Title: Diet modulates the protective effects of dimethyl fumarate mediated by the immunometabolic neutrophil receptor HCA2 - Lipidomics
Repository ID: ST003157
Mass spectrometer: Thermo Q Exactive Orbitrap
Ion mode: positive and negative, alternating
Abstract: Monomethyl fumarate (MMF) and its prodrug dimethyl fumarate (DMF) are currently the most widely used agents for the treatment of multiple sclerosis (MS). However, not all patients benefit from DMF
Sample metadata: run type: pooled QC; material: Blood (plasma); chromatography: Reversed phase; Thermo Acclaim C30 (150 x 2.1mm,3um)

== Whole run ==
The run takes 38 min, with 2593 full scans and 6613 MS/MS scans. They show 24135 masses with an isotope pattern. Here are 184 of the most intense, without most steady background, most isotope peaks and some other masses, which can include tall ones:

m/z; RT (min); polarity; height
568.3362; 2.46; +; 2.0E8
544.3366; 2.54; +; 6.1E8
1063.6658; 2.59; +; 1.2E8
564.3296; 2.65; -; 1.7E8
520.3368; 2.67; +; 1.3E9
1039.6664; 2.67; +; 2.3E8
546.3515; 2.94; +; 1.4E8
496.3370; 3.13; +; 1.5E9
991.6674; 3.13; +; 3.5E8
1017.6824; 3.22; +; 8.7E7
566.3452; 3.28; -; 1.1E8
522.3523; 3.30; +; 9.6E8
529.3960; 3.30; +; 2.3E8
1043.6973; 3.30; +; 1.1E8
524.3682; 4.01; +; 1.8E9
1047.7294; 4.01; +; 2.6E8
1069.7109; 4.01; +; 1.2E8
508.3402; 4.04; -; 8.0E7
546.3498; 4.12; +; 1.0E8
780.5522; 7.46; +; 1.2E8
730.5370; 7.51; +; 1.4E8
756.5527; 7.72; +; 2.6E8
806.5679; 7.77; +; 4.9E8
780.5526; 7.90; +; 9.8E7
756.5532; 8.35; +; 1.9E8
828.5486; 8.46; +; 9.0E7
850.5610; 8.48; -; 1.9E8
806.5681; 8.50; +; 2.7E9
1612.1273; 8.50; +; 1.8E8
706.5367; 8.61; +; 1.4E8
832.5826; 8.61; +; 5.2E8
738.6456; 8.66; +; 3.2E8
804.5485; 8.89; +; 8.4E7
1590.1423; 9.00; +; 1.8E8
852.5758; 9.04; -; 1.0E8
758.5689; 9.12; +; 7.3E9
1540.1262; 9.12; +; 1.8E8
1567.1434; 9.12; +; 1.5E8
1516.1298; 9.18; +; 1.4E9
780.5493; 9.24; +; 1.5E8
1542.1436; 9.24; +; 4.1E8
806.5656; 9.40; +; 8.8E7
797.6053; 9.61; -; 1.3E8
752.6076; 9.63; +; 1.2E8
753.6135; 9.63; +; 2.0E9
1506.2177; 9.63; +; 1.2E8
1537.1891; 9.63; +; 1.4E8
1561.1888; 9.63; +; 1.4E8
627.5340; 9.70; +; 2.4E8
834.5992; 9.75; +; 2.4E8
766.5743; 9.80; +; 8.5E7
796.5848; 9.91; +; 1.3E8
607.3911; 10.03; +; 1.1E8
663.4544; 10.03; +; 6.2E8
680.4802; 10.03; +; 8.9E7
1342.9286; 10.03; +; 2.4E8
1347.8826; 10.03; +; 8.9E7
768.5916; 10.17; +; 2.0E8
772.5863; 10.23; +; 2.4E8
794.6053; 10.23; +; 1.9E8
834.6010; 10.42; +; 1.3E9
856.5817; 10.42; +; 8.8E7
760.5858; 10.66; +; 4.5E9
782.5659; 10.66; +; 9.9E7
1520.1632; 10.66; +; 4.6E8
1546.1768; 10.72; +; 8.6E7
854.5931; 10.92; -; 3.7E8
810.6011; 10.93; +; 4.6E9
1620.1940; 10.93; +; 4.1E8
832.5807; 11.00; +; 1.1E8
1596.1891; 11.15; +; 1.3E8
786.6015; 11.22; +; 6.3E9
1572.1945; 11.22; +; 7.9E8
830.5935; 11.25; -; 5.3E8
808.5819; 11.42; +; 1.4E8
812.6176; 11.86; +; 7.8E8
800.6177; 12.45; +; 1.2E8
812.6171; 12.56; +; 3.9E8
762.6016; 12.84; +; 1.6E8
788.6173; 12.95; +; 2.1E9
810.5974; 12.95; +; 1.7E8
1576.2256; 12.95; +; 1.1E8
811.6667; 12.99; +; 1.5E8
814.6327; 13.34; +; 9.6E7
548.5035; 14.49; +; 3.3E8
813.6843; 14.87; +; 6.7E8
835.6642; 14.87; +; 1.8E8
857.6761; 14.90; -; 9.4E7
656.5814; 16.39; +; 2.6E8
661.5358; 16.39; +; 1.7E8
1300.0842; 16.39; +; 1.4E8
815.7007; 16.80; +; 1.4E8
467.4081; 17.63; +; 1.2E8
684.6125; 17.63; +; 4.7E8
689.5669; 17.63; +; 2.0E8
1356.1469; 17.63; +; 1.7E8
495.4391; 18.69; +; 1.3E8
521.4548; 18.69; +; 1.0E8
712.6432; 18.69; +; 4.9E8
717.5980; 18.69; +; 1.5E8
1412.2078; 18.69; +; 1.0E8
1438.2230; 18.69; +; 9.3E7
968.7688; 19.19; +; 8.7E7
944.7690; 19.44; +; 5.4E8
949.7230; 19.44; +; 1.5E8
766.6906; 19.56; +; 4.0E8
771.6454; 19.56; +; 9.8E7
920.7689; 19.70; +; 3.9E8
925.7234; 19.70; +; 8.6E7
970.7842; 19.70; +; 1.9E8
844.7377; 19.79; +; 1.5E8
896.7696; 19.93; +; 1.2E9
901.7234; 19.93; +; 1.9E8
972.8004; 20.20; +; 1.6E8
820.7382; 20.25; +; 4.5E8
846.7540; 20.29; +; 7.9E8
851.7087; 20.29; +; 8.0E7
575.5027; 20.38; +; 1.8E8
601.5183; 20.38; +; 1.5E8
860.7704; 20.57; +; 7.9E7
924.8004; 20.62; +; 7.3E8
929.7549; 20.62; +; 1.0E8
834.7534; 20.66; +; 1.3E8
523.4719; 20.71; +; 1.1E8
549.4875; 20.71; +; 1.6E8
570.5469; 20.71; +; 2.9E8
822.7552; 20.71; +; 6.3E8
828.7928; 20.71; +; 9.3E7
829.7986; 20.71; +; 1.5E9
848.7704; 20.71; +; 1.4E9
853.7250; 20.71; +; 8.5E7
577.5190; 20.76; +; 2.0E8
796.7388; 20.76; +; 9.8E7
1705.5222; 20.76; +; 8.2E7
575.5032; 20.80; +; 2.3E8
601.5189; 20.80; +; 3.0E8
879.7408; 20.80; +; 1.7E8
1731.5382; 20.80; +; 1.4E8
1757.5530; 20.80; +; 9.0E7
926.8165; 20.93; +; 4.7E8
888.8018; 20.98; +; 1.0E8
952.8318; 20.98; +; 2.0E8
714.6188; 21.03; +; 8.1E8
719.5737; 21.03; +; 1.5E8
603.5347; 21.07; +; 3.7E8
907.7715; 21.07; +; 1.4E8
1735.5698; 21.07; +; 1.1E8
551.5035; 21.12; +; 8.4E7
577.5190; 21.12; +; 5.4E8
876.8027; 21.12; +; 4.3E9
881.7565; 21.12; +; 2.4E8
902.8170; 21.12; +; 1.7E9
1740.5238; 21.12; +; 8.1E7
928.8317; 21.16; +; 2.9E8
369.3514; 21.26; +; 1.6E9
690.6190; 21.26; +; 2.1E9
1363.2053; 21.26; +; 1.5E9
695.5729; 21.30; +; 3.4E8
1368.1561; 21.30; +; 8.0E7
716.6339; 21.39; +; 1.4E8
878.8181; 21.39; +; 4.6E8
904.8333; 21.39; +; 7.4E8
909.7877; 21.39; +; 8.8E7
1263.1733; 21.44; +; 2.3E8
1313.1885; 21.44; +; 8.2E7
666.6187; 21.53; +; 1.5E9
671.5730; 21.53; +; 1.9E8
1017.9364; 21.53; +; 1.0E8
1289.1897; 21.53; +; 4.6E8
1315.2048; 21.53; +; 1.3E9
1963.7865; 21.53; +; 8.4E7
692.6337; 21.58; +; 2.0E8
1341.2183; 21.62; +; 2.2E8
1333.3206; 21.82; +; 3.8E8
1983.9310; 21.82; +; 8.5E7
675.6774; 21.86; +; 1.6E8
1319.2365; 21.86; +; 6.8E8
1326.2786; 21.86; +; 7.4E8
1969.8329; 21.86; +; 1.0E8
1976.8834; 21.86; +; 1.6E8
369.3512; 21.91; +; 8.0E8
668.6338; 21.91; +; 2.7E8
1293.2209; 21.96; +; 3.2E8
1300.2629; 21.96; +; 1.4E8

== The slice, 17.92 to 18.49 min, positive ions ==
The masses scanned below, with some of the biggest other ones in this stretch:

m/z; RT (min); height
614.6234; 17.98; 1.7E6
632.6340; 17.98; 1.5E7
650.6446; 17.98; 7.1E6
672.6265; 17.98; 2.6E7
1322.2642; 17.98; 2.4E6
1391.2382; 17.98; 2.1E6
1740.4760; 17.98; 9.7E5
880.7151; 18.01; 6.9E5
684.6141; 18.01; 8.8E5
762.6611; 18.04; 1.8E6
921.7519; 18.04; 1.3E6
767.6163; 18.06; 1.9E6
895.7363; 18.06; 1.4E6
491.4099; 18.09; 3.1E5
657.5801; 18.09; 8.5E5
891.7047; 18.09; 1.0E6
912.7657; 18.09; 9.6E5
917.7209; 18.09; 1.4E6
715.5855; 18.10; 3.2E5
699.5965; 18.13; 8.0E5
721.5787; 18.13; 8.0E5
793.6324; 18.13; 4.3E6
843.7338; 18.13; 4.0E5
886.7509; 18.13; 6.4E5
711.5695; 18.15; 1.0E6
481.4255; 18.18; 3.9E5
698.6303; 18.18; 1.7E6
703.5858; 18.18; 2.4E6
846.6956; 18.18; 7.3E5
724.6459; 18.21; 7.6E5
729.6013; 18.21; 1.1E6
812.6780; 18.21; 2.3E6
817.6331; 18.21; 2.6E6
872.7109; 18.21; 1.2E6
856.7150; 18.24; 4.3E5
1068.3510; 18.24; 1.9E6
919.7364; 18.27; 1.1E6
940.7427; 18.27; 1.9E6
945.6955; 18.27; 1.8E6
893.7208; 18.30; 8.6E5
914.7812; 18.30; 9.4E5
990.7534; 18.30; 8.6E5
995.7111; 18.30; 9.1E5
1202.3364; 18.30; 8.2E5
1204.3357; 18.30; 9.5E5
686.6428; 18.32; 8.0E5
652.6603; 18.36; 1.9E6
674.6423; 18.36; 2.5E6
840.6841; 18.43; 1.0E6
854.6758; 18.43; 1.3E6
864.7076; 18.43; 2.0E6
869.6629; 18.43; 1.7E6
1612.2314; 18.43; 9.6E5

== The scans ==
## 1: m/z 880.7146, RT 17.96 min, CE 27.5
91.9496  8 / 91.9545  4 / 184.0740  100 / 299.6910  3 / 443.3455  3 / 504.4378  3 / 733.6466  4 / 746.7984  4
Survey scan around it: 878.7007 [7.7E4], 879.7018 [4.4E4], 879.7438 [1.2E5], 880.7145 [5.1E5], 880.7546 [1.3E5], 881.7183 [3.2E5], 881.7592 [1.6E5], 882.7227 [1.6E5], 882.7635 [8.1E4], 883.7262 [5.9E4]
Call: Lipid: PC O-44:4 (C52H98NO7P, [M+H]+). Sum composition; the individual chains are not resolved.

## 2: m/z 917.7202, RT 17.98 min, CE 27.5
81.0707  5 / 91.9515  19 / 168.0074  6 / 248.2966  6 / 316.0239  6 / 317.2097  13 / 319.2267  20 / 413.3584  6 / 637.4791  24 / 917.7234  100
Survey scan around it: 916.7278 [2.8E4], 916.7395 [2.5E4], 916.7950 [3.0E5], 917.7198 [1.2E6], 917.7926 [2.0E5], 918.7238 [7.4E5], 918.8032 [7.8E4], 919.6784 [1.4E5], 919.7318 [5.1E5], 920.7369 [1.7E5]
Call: C57H98NaO7+; most likely C57H98O7 as [M+Na]+. No structure assigned. Confidence 0.72.

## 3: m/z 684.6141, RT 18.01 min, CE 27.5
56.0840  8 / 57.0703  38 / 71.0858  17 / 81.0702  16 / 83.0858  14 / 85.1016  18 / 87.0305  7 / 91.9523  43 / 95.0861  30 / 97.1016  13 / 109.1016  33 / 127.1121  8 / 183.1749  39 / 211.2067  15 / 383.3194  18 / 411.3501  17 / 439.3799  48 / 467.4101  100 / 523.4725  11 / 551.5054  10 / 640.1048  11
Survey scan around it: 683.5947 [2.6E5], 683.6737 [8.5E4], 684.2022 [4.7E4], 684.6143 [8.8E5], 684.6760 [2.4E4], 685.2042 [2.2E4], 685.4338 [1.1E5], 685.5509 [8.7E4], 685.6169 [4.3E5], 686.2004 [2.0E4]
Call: triacylglycerol; TG 38:0; C41H78O6; [M+NH4]+.

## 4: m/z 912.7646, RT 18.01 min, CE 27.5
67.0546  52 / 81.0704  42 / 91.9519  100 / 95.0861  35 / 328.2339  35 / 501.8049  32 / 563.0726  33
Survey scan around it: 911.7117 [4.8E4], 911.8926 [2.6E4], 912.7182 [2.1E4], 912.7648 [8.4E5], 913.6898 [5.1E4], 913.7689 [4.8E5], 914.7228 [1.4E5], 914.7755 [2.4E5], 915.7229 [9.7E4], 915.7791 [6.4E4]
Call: Comes out with scan 2, and together they fit one molecule, C57H98O7, as [M+Na]+ there and [M+NH4]+ here. The ion is then C57H102NO7+.

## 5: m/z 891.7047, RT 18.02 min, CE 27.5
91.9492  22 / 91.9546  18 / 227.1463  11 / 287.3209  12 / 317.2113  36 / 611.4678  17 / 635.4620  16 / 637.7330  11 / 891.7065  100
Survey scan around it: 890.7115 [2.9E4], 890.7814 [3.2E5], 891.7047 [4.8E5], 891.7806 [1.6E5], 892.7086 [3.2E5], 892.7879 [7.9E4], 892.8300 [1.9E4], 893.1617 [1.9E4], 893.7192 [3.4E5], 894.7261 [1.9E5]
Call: Composition C55H96NaO7+; not identified further. This scan alone may not settle the call.

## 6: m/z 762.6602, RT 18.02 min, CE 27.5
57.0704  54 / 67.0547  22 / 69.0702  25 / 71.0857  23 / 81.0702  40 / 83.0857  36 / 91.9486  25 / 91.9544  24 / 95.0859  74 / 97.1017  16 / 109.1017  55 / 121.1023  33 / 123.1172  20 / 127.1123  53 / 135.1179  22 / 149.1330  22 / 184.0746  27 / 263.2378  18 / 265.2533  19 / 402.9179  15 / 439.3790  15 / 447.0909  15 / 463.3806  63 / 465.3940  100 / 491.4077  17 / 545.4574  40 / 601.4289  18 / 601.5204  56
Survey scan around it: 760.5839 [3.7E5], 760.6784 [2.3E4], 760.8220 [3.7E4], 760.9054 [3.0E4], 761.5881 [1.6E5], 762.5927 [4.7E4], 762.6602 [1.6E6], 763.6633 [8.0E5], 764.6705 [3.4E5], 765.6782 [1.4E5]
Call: [M+NH4]+ of TG 44:3, C47H84O6 (rule-based lipid annotation). Only the total of carbons and double bonds is known.

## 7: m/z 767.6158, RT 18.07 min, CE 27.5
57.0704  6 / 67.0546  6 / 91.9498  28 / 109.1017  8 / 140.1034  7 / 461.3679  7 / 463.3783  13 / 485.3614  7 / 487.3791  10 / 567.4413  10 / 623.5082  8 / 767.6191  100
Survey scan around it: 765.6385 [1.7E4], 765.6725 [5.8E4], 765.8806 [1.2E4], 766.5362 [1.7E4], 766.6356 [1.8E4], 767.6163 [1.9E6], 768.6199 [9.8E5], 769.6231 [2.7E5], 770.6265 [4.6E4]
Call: Comes out with scan 6, and the two masses fit one molecule, C47H84O6, as [M+NH4]+ there and [M+Na]+ here. That would make the ion C47H84NaO6+.

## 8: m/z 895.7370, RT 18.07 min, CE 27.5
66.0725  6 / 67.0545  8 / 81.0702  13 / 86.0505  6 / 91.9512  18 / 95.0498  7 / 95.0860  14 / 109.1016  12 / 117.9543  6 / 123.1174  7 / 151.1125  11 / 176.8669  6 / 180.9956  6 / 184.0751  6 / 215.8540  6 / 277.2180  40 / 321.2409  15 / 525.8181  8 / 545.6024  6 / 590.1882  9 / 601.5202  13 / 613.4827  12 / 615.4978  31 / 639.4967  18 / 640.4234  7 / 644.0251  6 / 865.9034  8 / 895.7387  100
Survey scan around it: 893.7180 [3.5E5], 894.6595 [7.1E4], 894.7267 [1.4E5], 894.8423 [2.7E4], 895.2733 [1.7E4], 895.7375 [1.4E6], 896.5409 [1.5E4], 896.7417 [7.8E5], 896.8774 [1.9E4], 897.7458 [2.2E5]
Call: Comes out with scan 2, and together they fit one molecule, C57H98O7, as [M+Na]+ there and [M+H]+ here. From this scan alone: Best ion formula, uncertain: C55H100NaO7+.

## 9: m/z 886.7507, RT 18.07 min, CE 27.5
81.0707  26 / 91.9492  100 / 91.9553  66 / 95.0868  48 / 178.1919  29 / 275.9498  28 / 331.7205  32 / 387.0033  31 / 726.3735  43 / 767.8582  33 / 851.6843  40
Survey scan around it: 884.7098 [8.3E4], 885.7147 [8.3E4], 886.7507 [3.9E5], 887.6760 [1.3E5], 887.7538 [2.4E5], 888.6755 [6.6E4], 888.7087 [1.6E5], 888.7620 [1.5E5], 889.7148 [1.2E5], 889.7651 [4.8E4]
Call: Best ion formula, uncertain: C55H100NO7+. Another ion of the same compound would help confirm this. Some main peaks are unassigned, so the spectrum may be mixed.

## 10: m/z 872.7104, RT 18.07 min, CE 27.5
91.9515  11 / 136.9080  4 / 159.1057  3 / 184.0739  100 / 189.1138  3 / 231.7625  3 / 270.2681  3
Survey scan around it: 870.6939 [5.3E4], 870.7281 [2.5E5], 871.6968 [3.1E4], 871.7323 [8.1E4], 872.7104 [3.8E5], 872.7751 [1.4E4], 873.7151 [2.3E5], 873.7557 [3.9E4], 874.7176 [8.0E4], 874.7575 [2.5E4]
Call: [M+H]+ of PC 42:1, C50H98NO8P (rule-based lipid annotation). Sum composition; the individual chains are not resolved.

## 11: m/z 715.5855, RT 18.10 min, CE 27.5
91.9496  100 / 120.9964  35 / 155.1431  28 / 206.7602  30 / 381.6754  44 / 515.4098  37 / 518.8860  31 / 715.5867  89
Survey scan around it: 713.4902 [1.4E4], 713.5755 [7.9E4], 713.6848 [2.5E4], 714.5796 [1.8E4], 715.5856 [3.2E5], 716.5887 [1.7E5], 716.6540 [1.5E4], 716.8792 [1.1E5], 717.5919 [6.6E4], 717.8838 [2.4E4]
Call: Best ion formula, uncertain: C43H80NaO6+. This scan alone may not settle the call. Some main peaks are unassigned, so the spectrum may be mixed.

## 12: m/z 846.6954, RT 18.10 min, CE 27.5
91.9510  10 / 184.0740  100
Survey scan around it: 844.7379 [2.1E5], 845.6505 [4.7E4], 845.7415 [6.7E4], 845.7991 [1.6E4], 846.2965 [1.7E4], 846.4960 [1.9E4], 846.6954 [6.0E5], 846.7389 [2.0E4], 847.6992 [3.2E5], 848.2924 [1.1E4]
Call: Probably PC 40:0, C48H96NO8P, as [M+H]+. Confidence 0.86.

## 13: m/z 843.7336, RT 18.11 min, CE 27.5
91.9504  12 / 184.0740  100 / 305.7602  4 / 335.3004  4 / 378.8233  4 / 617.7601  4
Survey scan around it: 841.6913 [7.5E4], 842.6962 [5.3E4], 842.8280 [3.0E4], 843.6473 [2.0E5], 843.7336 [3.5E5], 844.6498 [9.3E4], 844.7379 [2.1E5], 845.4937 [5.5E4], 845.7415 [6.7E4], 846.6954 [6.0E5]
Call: sphingomyelin; SM 44:1;O2; C49H99N2O6P; [M+H]+.

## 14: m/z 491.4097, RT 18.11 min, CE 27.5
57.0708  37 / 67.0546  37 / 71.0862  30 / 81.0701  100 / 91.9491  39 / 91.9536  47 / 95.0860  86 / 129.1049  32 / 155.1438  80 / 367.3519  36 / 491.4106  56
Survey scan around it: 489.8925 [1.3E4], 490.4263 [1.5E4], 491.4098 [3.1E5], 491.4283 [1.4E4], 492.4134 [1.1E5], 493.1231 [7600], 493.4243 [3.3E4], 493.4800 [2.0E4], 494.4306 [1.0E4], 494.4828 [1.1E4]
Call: Composition C31H55O4+; not identified further. Confidence 0.91.

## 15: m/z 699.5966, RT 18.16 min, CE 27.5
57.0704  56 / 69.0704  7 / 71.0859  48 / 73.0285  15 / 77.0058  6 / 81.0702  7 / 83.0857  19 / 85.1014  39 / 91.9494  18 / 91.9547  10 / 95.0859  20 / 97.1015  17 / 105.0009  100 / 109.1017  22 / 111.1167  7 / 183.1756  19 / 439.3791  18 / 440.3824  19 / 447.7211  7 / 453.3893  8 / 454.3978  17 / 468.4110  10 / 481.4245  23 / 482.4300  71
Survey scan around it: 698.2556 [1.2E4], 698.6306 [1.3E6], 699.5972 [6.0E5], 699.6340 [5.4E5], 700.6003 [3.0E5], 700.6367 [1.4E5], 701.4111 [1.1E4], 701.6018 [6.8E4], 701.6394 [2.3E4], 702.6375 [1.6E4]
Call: C42H83O5S+; most likely C42H82O5S as [M+H]+. No structure assigned. This scan alone may not settle the call. Confidence 0.82.

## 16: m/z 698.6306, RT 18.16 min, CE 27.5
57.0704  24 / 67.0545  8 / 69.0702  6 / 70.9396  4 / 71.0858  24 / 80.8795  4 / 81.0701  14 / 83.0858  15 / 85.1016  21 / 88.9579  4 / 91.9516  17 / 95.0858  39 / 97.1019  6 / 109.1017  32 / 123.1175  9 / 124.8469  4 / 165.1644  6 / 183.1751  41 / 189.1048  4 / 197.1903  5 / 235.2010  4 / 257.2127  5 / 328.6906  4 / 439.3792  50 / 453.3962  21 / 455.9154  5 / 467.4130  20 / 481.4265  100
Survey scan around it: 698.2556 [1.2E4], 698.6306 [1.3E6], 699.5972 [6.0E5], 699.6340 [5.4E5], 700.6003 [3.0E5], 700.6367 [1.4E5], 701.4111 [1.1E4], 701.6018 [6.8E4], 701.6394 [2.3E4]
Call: Level 3: TG 39:0 | C42H80O6 | [M+NH4]+. Only the total of carbons and double bonds is known.

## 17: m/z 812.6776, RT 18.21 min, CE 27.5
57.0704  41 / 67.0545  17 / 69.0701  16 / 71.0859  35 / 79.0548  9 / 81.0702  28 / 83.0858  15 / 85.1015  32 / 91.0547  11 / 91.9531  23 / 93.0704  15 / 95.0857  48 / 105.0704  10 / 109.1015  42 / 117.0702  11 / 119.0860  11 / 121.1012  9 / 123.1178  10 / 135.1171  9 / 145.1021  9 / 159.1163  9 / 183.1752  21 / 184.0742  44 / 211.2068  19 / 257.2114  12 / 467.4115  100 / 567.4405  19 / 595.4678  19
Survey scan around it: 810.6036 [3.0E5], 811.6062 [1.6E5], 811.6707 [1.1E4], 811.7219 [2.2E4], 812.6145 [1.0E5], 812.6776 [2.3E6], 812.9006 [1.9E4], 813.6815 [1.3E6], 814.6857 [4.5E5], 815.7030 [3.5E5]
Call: [M+NH4]+ of TG 48:6, C51H86O6 (rule-based lipid annotation). Sum composition; the individual chains are not resolved.

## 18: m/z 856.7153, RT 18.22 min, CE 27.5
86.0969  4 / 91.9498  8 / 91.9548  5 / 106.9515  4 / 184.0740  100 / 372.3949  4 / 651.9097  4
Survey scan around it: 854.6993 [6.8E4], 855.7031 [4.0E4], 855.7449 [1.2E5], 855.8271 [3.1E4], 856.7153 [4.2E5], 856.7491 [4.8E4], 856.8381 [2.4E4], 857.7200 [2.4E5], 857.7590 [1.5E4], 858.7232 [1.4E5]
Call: Lipid: PC O-42:2 (C50H98NO7P, [M+H]+). Only the total of carbons and double bonds is known.

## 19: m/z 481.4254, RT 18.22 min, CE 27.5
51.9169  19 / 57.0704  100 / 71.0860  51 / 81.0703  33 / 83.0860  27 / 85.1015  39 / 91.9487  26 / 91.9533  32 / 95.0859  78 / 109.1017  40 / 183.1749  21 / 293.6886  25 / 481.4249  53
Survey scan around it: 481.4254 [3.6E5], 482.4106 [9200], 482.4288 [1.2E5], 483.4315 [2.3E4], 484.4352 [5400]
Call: Elutes with scan 16, which has this ion among its fragments, so it may be a piece formed before the scan. Without that clue: Best ion formula, uncertain: C30H57O4+.

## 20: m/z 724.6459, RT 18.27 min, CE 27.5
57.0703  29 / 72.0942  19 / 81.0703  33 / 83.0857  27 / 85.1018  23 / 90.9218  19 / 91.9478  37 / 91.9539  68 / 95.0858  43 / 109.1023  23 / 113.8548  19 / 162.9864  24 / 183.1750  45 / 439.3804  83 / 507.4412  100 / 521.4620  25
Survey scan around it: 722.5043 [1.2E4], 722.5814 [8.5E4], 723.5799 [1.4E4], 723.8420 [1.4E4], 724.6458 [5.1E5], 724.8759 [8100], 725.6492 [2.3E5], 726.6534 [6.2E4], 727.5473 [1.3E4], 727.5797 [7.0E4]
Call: Fragments: 507.4412 C32H59O4+, 439.3804 C27H51O4+, 183.1750 C12H23O+, 95.0858 C7H11+, 81.0703 C6H9+, 57.0703 C4H9+. Level 3: TG 41:1 | C44H82O6 | [M+NH4]+. Sum composition; the individual chains are not resolved.

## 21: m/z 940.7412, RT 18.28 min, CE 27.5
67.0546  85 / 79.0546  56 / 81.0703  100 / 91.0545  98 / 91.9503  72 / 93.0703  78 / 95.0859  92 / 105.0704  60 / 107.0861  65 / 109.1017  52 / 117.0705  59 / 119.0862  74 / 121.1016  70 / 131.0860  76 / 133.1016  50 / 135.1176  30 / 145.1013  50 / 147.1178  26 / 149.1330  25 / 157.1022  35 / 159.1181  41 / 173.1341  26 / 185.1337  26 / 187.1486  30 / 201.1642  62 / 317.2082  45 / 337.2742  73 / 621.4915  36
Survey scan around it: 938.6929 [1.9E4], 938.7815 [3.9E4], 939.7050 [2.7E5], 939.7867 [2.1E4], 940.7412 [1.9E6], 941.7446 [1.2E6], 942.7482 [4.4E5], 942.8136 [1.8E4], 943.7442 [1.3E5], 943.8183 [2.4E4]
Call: Peaks explained: 91.0545 C7H7+, 81.0703 C6H9+. Composition C61H98NO6+; not identified further. Confidence 1.00.

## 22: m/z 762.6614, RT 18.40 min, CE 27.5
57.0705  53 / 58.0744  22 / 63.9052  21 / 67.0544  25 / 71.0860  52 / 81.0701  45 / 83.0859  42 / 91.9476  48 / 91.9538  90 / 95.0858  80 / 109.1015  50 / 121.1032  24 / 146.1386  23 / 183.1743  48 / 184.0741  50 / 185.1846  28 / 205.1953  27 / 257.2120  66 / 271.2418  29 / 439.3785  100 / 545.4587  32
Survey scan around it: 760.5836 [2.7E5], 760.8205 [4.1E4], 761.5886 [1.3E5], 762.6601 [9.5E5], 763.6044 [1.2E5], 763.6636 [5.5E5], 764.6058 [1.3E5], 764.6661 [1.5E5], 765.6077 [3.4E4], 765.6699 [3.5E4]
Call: Level 3: TG 44:3 | C47H84O6 | [M+NH4]+. Only the total of carbons and double bonds is known.

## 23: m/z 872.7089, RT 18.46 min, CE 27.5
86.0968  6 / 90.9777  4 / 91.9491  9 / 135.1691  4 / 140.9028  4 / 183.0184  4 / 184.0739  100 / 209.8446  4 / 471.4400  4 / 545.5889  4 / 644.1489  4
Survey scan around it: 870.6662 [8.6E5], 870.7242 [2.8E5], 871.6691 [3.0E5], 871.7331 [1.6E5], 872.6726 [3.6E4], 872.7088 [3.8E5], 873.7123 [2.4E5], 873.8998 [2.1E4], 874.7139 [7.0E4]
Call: Lipid: PC 42:1 (C50H98NO8P, [M+H]+).

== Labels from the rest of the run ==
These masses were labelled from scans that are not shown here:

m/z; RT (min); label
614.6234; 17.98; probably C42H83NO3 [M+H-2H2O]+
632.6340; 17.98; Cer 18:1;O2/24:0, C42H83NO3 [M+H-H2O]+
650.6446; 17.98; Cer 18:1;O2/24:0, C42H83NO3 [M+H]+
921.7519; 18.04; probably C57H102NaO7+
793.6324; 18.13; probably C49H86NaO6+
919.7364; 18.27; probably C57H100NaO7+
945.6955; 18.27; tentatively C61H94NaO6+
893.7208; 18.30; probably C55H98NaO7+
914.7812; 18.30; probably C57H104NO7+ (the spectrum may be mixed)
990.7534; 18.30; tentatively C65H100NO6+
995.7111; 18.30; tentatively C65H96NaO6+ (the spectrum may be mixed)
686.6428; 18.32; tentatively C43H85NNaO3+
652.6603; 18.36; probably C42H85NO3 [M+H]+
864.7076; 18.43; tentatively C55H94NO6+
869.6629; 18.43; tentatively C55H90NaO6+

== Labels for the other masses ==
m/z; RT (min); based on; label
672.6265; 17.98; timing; probably [M+Na]+ of the molecule that gives 650.6446 (Cer 18:1;O2/24:0)
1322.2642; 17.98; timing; probably [2M+Na]+ of the molecule that gives 650.6446 (Cer 18:1;O2/24:0)
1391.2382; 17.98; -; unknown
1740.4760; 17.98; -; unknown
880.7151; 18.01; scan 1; PC O-44:4, C52H98NO7P [M+H]+
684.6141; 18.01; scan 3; TG 38:0, C41H78O6 [M+NH4]+
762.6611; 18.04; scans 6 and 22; TG 44:3, C47H84O6 [M+NH4]+
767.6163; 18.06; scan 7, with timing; probably [M+Na]+ of the molecule that gives 762.6611 (TG 44:3)
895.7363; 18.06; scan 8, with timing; tentatively C55H100NaO7+, though it may just be [M+H]+ of the molecule that gives 917.7209 (C57H98O7)
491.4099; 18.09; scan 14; C31H55O4+
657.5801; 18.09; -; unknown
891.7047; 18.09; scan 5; probably C55H96NaO7+
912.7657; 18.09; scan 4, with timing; probably [M+NH4]+ of the molecule that gives 917.7209 (C57H98O7)
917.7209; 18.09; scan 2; probably C57H98O7 [M+Na]+
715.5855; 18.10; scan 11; tentatively C43H80NaO6+ (the spectrum may be mixed)
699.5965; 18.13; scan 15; probably C42H82O5S [M+H]+
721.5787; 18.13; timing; probably [M+Na]+ of the molecule that gives 699.5965 (C42H82O5S)
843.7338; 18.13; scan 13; SM 44:1;O2, C49H99N2O6P [M+H]+
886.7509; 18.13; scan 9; tentatively C55H100NO7+ (the spectrum may be mixed)
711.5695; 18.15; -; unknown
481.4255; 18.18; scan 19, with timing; C30H57O4+, probably an in-source fragment of the molecule that gives 698.6303 (TG 39:0)
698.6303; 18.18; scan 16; TG 39:0, C42H80O6 [M+NH4]+
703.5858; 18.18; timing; probably [M+Na]+ of the molecule that gives 698.6303 (TG 39:0)
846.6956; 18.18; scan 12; likely PC 40:0, C48H96NO8P [M+H]+
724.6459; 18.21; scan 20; TG 41:1, C44H82O6 [M+NH4]+
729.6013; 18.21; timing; probably [M+Na]+ of the molecule that gives 724.6459 (TG 41:1)
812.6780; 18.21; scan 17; TG 48:6, C51H86O6 [M+NH4]+
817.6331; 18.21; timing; probably [M+Na]+ of the molecule that gives 812.6780 (TG 48:6)
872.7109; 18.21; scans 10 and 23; PC 42:1, C50H98NO8P [M+H]+
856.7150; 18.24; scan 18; PC O-42:2, C50H98NO7P [M+H]+
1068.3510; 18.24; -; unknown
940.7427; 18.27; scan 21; C61H98NO6+
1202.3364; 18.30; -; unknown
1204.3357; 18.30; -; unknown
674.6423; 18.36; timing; probably [M+Na]+ of the molecule that gives 652.6603 (C42H85NO3)
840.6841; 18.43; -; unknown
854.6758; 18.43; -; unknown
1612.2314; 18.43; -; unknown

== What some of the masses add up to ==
- At 17.98 min, 3 masses probably come from one molecule, Cer 18:1;O2/24:0 (C42H83NO3): 650.6446 [M+H]+, 672.6265 [M+Na]+ and 1322.2642 [2M+Na]+.
- At 18.04 min, 2 masses probably come from one molecule, TG 44:3 (C47H84O6): 762.6611 [M+NH4]+ and 767.6163 [M+Na]+.
- At 18.09 min, 2 masses probably come from one molecule, C57H98O7: 917.7209 [M+Na]+ and 912.7657 [M+NH4]+.
- At 18.13 min, 2 masses probably come from one molecule, C42H82O5S: 699.5965 [M+H]+ and 721.5787 [M+Na]+.
- At 18.18 min, 3 masses probably come from one molecule, TG 39:0 (C42H80O6): 698.6303 [M+NH4]+, 703.5858 [M+Na]+ and 481.4255 fragment.
- At 18.21 min, 2 masses probably come from one molecule, TG 48:6 (C51H86O6): 812.6780 [M+NH4]+ and 817.6331 [M+Na]+.
- At 18.21 min, 2 masses probably come from one molecule, TG 41:1 (C44H82O6): 724.6459 [M+NH4]+ and 729.6013 [M+Na]+.
- At 18.36 min, 2 masses probably come from one molecule, C42H85NO3: 652.6603 [M+H]+ and 674.6423 [M+Na]+.